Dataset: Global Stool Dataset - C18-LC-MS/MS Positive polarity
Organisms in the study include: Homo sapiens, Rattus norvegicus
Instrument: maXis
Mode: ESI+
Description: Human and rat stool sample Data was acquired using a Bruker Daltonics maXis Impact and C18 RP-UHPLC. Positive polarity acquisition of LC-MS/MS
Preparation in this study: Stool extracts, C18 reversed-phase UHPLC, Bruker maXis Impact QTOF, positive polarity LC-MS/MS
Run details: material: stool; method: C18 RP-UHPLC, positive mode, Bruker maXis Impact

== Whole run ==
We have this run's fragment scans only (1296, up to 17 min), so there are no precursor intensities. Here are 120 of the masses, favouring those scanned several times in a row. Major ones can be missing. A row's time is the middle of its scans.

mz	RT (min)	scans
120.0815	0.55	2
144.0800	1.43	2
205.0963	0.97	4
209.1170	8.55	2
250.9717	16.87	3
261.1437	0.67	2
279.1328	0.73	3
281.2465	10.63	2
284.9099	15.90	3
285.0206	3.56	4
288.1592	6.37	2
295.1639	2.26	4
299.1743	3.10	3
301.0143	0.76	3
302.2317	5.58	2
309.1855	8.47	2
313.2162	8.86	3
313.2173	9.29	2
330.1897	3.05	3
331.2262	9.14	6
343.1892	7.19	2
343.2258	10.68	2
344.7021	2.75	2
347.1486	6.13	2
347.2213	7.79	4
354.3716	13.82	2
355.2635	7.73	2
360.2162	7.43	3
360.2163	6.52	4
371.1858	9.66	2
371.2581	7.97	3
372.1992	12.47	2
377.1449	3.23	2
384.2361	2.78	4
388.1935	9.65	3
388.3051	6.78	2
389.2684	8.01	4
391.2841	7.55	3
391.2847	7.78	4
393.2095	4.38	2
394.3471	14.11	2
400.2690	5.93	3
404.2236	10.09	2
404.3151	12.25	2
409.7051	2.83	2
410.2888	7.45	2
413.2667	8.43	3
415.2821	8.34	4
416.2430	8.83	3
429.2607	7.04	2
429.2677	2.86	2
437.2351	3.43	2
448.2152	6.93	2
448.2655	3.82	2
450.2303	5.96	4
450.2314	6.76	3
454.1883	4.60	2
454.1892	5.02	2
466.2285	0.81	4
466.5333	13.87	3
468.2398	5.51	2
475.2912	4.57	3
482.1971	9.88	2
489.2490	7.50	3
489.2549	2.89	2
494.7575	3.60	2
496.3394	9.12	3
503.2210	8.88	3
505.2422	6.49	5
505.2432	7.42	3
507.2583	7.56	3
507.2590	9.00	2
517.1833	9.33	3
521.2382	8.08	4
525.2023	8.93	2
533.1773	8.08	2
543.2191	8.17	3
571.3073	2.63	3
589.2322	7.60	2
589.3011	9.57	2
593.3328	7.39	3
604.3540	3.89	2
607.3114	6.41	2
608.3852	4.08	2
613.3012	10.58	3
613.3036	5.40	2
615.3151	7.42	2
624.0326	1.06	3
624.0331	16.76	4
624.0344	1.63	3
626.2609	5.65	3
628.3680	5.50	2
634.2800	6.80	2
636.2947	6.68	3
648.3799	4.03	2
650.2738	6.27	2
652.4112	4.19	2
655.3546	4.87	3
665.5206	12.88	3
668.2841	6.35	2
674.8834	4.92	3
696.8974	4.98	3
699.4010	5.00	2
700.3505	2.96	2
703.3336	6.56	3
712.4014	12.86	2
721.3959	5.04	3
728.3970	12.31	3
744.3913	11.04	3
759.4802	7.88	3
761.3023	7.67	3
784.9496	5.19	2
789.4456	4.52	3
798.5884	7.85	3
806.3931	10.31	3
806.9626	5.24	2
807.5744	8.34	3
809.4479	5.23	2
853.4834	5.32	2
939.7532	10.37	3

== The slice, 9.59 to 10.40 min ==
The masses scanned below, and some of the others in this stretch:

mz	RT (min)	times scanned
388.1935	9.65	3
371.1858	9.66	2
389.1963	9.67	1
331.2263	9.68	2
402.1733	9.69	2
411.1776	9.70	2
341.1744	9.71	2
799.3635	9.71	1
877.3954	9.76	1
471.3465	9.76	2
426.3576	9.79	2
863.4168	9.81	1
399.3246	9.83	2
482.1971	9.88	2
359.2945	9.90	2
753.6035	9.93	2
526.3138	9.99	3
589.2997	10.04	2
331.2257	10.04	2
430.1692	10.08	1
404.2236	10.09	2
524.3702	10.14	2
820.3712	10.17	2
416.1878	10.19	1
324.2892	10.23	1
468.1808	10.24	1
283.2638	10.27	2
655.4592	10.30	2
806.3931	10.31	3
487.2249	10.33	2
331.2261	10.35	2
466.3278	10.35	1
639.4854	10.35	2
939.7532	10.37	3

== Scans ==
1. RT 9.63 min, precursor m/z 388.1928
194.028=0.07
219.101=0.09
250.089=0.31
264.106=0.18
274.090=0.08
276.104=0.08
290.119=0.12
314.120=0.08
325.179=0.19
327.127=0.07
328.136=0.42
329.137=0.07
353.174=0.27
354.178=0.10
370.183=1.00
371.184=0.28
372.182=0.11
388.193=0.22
Best ion formula, uncertain: C22H30NO3S+. (p = 0.64).
Assigned peaks: 219.101: C13H15O3+; 250.089: C13H16NO2S+; 264.106: C14H18NO2S+; 274.090: C15H16NO2S+; 276.104: C15H18NO2S+; 290.119: C16H20NO2S+ (loss of C6H10O); 314.120: C18H20NO2S+ (loss of C4H10O); 325.179: C21H25O3+ (loss of CH5NS); 328.136: C19H22NO2S+ (loss of C3H8O); 370.183: C22H28NO2S+ (loss of H2O); 388.193: C22H30NO3S+ precursor

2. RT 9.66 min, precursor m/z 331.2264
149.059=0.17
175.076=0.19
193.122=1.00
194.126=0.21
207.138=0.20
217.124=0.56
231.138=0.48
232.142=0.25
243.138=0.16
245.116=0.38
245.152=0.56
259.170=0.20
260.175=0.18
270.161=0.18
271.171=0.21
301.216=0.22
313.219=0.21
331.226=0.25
The ion is C21H31O3+. (p = 0.99).
Possible structures (probability): C=C(C)C(O)CCC1(C)C=Cc2c(O)cc(CCCCC)cc2O1 as [M+H]+ (0.15); 6beta-hydroxycannabidiol, C=C(C)C1CC(O)C(C)=CC1c1c(O)cc(CCCCC)cc1O as [M+H]+ (0.06); CCCCCc1cc(O)c2c(c1)OC(C)(CCC1OC1(C)C)C=C2 as [M+H]+ (0.04); CCCCCc1cc(O)c2c(c1)OC(C)(CCC(O)C(C)(C)O)C=C2 as [M+H-H2O]+ (0.03); not listed (0.72)
Assigned peaks: 149.059: C9H9O2+; 193.122: C12H17O2+; 207.138: C13H19O2+; 231.138: C15H19O2+; 243.138: C16H19O2+ (loss of C5H12O); 245.116: C15H17O3+ (loss of C6H14); 245.152: C16H21O2+ (loss of C5H10O); 260.175: C17H24O2+•; 270.161: C18H22O2+•; 301.216: C20H29O2+ (loss of CH2O); 331.226: C21H31O3+ precursor

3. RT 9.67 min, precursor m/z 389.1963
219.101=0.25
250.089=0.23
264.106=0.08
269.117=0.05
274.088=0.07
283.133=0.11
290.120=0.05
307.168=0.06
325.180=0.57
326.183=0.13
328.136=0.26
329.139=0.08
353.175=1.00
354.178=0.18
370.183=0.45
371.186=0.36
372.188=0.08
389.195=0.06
Ion C22H29O6+, likely [M+H]+ of C22H28O6; structure open. (p = 0.92).
Possible structures for C22H28O6 [M+H]+ (probability): C=C(C)C1CCC(C)=CC1c1c(O)cc(CCCCC(=O)O)c(C(=O)O)c1O (0.07); CCCCCc1cc2c(c(O)c1C(=O)O)C1C=C(C(=O)O)CCC1C(C)(C)O2 (in silico) (0.04); C=C(C)C1CCC(C(=O)O)=CC1c1c(O)cc(CCCCC)c(C(=O)O)c1O (in silico) (0.03); not listed (0.86)
Assigned peaks: 219.101: C13H15O3+; 269.117: C17H17O3+; 283.133: C18H19O3+; 307.168: C21H23O2+; 325.180: C21H25O3+ (loss of CH2O2 + H2O); 353.175: C22H25O4+ (loss of 2 H2O); 371.186: C22H27O5+ (loss of H2O); 389.195: C22H29O6+ precursor

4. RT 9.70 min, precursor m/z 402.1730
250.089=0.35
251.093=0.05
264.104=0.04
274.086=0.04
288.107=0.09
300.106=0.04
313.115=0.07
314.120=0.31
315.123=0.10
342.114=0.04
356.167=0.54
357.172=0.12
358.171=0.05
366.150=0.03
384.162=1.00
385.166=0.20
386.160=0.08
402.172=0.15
Losses from the precursor: H2O to 384.162, CH2O2 to 356.167.

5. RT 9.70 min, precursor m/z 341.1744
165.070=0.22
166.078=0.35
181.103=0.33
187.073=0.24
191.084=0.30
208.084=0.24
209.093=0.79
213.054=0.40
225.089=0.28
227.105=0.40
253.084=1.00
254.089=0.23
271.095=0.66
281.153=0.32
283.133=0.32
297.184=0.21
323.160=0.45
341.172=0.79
The ion is C21H25O4+. (p = 0.91).
Possible structures for C21H24O4 [M+H]+ (probability): CCCCCc1cc(O)c2c(c1)OC(C)(C)c1ccc(C(=O)O)cc1-2 (0.10); not listed (0.90)
Assigned peaks: 165.070: C13H9+; 166.078: C13H10+•; 191.084: C15H11+; 213.054: C13H9O3+; 225.089: C15H13O2+; 227.105: C15H15O2+; 253.084: C16H13O3+ (loss of C5H12O); 271.095: C16H15O4+ (loss of C5H10); 281.153: C19H21O2+ (loss of C2H4O2); 283.133: C18H19O3+ (loss of C3H6O); 297.184: C20H25O2+ (loss of CO2); 341.172: C21H25O4+ precursor

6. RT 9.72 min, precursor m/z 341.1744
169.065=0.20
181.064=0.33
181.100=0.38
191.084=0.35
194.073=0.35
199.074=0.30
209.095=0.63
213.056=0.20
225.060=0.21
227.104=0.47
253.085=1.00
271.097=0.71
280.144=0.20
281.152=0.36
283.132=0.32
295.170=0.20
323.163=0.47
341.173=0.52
The ion is C21H25O4+. (p = 0.99).
Assigned peaks: 169.065: C12H9O+; 181.064: C13H9O+; 181.100: C14H13+; 191.084: C15H11+; 194.073: C14H10O+•; 199.074: C13H11O2+; 209.095: C15H13O+; 253.085: C16H13O3+ (loss of C5H12O); 271.097: C16H15O4+ (loss of C5H10); 280.144: C19H20O2+•; 281.152: C19H21O2+ (loss of C2H4O2); 283.132: C18H19O3+ (loss of C3H6O); 295.170: C20H23O2+ (loss of CH2O2); 323.163: C21H23O3+ (loss of H2O); 341.173: C21H25O4+ precursor

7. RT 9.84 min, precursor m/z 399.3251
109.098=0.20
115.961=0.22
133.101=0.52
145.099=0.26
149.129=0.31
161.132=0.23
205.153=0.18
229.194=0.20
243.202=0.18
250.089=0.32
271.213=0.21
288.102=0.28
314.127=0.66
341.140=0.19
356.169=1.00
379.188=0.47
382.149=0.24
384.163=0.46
Best ion formula, uncertain: C27H43O2+. Much of the strong signal is not assigned to this ion.

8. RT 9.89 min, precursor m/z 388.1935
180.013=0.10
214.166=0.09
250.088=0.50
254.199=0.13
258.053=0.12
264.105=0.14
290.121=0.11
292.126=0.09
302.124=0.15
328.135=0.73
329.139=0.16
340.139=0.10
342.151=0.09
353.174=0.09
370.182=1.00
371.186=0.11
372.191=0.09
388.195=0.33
Ion C22H30NO3S+, likely [M+H]+ of C22H29NO3S; structure open. (p = 0.74).
Possible structures for C22H29NO3S [M+H]+ (probability): CCCCC1(CC)CS(=O)(=O)c2ccc(N)cc2C(c2ccccc2)C1O (0.39); CCCC1(CCC)CS(=O)(=O)c2ccc(N)cc2C(c2ccccc2)C1O (0.05); not listed (0.56)
Assigned peaks: 250.088: C13H16NO2S+; 264.105: C14H18NO2S+; 290.121: C16H20NO2S+ (loss of C6H10O); 328.135: C19H22NO2S+ (loss of C3H8O); 342.151: C20H24NO2S+ (loss of C2H6O); 370.182: C22H28NO2S+ (loss of H2O); 388.195: C22H30NO3S+ precursor

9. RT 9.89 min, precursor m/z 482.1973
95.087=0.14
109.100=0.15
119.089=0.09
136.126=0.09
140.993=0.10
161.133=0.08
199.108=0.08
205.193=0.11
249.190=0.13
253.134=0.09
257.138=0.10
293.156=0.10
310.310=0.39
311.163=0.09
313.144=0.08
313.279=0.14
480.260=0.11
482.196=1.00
Fragments with one fitting formula: 161.133 C12H17+, 109.100 C8H13+.

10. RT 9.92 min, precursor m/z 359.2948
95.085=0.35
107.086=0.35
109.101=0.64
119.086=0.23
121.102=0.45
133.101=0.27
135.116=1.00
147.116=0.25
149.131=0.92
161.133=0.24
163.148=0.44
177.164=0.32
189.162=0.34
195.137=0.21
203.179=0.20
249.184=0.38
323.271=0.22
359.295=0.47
The ion is C24H39O2+. (p = 1.00). Likely class: Steroids and steroid derivatives.
Assigned peaks: 95.085: C7H11+; 107.086: C8H11+; 109.101: C8H13+; 119.086: C9H11+; 121.102: C9H13+; 133.101: C10H13+; 135.116: C10H15+; 147.116: C11H15+; 149.131: C11H17+; 161.133: C12H17+; 163.148: C12H19+; 177.164: C13H21+; 189.162: C14H21+; 195.137: C12H19O2+; 203.179: C15H23+; 249.184: C16H25O2+; 323.271: C24H35+ (loss of 2 H2O); 359.295: C24H39O2+ precursor

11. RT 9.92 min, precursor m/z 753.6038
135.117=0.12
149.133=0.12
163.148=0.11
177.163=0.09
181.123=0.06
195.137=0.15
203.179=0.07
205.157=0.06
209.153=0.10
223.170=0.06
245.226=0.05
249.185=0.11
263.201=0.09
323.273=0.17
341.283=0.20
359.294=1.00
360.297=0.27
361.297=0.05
The ion is C48H81O6+. (p = 1.00).
Assigned peaks: 135.117: C10H15+; 149.133: C11H17+; 163.148: C12H19+; 177.163: C13H21+; 181.123: C11H17O2+; 195.137: C12H19O2+; 203.179: C15H23+; 205.157: C14H21O+; 209.153: C13H21O2+; 223.170: C14H23O2+; 245.226: C18H29+; 249.185: C16H25O2+; 263.201: C17H27O2+; 323.273: C24H35+; 341.283: C24H37O+; 359.294: C24H39O2+

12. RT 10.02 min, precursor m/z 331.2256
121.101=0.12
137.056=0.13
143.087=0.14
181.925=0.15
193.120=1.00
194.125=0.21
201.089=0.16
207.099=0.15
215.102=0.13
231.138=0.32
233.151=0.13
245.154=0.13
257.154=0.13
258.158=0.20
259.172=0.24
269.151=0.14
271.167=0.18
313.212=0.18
Best ion formula, uncertain: C21H31O3+. A better scan would help confirm this. Much of the strong signal is not assigned to this ion.

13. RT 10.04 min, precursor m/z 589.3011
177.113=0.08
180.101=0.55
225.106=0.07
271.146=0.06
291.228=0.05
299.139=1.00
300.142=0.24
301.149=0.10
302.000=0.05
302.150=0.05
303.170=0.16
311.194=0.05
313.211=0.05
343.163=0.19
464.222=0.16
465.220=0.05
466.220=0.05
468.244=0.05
[M+H]+ of C33H40N4O6; a weak lead is C=CC1=C(C)C(Cc2[nH]c(Cc3[nH]c(C=C4NC(=O)C(C)=C4CC)c(C)c3CCC(=O)O)c(CCC(=O)O)c2C)NC1=O or something close to it. (p = 0.50).
Assigned peaks: 180.101: C10H14NO2+; 225.106: C7H17N2O6+; 271.146: C21H19+; 291.228: C14H31N2O4+; 299.139: C17H19N2O3+; 301.149: C12H21N4O5+; 303.170: C17H23N2O3+; 311.194: C16H27N2O4+; 313.211: C16H29N2O4+; 343.163: C19H23N2O4+; 464.222: C31H30NO3+; 466.220: C27H32NO6+

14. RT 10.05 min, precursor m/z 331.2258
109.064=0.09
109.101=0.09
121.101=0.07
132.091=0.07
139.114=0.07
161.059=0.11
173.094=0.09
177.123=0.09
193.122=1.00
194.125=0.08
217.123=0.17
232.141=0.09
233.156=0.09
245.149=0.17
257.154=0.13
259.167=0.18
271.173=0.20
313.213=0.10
Ion C21H31O3+, likely [M+H]+ of C21H30O3; structure open. (p = 0.78).
Possible structures for C21H30O3 [M+H]+ (probability): CCCCCc1cc(O)c2c(c1)OC(C)(CCC1OC1(C)C)C=C2 (0.06); 7-Hydroxycannabidiol, C=C(C)C1CCC(CO)=CC1c1c(O)cc(CCCCC)cc1O (0.04); C=C(C)C(O)CCC1(C)C=Cc2c(O)cc(CCCCC)cc2O1 (0.04); not listed (0.86)
Assigned peaks: 109.064: C7H9O+; 109.101: C8H13+; 121.101: C9H13+; 161.059: C10H9O2+; 193.122: C12H17O2+; 217.123: C14H17O2+; 257.154: C17H21O2+ (loss of C4H10O); 259.167: C17H23O2+ (loss of C4H8O)

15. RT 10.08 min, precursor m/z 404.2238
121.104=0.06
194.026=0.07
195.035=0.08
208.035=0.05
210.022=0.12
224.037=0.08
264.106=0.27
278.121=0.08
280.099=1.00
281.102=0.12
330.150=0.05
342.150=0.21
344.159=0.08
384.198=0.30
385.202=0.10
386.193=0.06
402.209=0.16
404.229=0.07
Formula candidates: C23H34NO3S+, score 0.19.

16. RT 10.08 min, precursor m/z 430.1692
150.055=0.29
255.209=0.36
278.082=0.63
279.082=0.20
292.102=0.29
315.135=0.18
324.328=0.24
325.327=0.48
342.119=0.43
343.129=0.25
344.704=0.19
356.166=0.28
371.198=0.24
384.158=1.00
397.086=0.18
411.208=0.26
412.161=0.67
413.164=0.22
No annotation.

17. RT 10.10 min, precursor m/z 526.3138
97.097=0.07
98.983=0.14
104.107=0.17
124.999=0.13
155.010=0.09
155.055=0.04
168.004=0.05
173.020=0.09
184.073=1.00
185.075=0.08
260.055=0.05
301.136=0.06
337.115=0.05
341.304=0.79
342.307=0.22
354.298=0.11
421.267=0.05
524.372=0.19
A weak lead: LPS 18:0, C24H48NO9P, [M+H]+. (p = 0.55).
Assigned peaks: 104.107: C5H14NO+; 124.999: C2H6O4P+; 155.010: C3H8O5P+; 155.055: C4H11O6+; 173.020: C3H10O6P+; 184.073: C5H15NO4P+; 341.304: C21H41O3+; 354.298: C21H40NO3+

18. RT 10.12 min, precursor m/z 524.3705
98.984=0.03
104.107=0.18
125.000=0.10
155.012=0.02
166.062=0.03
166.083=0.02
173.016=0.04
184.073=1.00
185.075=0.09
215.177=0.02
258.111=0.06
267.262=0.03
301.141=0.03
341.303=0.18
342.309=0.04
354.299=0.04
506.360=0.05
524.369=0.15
Lipid: LPC 18:0 (C26H54NO7P, [M+H]+).
Assigned peaks: 104.107: C5H14NO+; 125.000: C2H6O4P+; 184.073: C5H15NO4P+; 341.303: C21H41O3+; 506.360: C26H53NO6P+ (loss of H2O); 524.369: C26H55NO7P+ precursor

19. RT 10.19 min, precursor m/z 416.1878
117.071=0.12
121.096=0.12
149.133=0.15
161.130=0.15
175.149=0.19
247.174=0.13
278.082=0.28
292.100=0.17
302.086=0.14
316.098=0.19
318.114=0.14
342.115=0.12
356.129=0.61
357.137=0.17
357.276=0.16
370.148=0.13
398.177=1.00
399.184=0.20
Losses from the precursor: H2O to 398.177. Fragments with one fitting formula: 149.133 C11H17+, 121.096 C4H13N2O2+.

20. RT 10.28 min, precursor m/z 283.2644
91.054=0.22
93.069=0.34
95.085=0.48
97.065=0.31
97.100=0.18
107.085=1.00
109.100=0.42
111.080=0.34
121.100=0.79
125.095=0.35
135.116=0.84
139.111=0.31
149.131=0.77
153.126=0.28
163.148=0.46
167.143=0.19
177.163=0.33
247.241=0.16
Best ion formula, uncertain: C18H35O2+. Another ion of the same compound would help confirm this. (p = 0.81).
Assigned peaks: 91.054: C7H7+; 93.069: C7H9+; 95.085: C7H11+; 97.065: C6H9O+; 97.100: C7H13+; 107.085: C8H11+; 109.100: C8H13+; 111.080: C7H11O+; 121.100: C9H13+; 125.095: C8H13O+; 135.116: C10H15+; 139.111: C9H15O+; 149.131: C11H17+; 153.126: C10H17O+; 167.143: C11H19O+; 247.241: C18H31+ (loss of 2 H2O)

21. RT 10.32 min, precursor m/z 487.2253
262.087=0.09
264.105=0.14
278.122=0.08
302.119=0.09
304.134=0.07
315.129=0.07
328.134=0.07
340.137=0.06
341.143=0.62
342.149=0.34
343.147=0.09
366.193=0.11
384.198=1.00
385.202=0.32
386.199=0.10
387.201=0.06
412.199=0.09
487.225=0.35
Formula candidates: C26H35N2O5S+, score 0.21.

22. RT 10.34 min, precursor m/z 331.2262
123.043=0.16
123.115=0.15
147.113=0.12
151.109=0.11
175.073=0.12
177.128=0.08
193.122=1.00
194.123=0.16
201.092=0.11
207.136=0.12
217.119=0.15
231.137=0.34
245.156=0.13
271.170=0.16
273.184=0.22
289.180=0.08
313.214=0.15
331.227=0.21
The ion is C21H31O3+. (p = 1.00).
Possible structures for C21H30O3 [M+H]+ (probability): 8-Hydroxy-delta-9-THC, CCCCCc1cc(O)c2c(c1)OC(C)(C)C1CC(O)C(C)=CC21 (0.07); 11-Hydroxy-THC, CCCCCc1cc(O)c2c(c1)OC(C)(C)C1CCC(CO)=CC21 (0.04); not listed (0.89)
Assigned peaks: 123.043: C7H7O2+; 193.122: C12H17O2+; 231.137: C15H19O2+; 271.170: C18H23O2+ (loss of C3H8O); 273.184: C18H25O2+ (loss of C3H6O); 289.180: C18H25O3+ (loss of C3H6); 313.214: C21H29O2+ (loss of H2O); 331.227: C21H31O3+ precursor

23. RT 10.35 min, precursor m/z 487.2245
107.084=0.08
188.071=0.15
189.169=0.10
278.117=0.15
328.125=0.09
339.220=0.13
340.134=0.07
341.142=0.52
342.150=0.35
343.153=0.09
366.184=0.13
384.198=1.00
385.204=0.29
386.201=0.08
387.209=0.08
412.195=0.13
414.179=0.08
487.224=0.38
Formula candidates: C26H35N2O5S+, score 0.09.

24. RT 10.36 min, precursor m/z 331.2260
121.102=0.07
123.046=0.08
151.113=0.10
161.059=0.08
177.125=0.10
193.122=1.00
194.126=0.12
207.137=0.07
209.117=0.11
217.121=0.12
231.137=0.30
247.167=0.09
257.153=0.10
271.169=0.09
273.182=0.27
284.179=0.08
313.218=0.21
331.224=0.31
Ion C21H31O3+, likely [M+H]+ of C21H30O3; structure open. (p = 0.74).
Assigned peaks: 161.059: C10H9O2+; 193.122: C12H17O2+; 207.137: C13H19O2+; 209.117: C12H17O3+; 217.121: C14H17O2+; 231.137: C15H19O2+; 247.167: C16H23O2+ (loss of C5H8O); 257.153: C17H21O2+ (loss of C4H10O); 271.169: C18H23O2+ (loss of C3H8O); 331.224: C21H31O3+ precursor

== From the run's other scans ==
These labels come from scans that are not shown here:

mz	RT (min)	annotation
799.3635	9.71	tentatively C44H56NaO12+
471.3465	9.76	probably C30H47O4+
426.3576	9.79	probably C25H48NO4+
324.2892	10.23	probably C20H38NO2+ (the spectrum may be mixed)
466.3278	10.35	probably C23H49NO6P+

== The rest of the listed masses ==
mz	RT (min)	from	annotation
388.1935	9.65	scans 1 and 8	probably C22H29NO3S [M+H]+
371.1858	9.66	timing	probably [M+H-H2O]+ of the molecule that gives 389.1963 (C22H28O6)
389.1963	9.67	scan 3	probably C22H28O6 [M+H]+
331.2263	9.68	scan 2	C21H31O3+
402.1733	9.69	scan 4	unlabelled
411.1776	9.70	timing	probably [M+Na]+ of the molecule that gives 389.1963 (C22H28O6)
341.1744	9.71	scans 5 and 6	C21H25O4+
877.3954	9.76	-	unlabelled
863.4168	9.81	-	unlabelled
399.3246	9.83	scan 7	tentatively C27H43O2+ (the spectrum may be mixed)
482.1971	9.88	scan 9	unlabelled
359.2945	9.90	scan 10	C24H39O2+
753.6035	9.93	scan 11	C48H81O6+
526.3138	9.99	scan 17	tentatively LPS 18:0, C24H48NO9P [M+H]+
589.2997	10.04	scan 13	tentatively C=CC1=C(C)C(Cc2[nH]c(Cc3[nH]c(C=C4NC(=O)C(C)=C4CC)c(C)c3CCC(=O)O)c(CCC(=O)O)c2C)NC1=O or an isomer, C33H40N4O6 [M+H]+
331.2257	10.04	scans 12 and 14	probably C21H30O3 [M+H]+
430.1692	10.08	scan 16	unlabelled
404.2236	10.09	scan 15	unlabelled
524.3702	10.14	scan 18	LPC 18:0, C26H54NO7P [M+H]+
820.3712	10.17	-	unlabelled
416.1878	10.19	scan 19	unlabelled
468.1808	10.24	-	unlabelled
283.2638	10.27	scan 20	tentatively C18H35O2+
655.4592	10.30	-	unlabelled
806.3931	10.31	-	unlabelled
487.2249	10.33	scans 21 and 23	unlabelled
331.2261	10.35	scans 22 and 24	probably C21H30O3 [M+H]+
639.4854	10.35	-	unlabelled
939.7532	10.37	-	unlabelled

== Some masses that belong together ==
- At 9.67 min, 3 masses probably come from one molecule, C22H28O6: 389.1963 [M+H]+, 411.1776 [M+Na]+ and 371.1858 [M+H-H2O]+.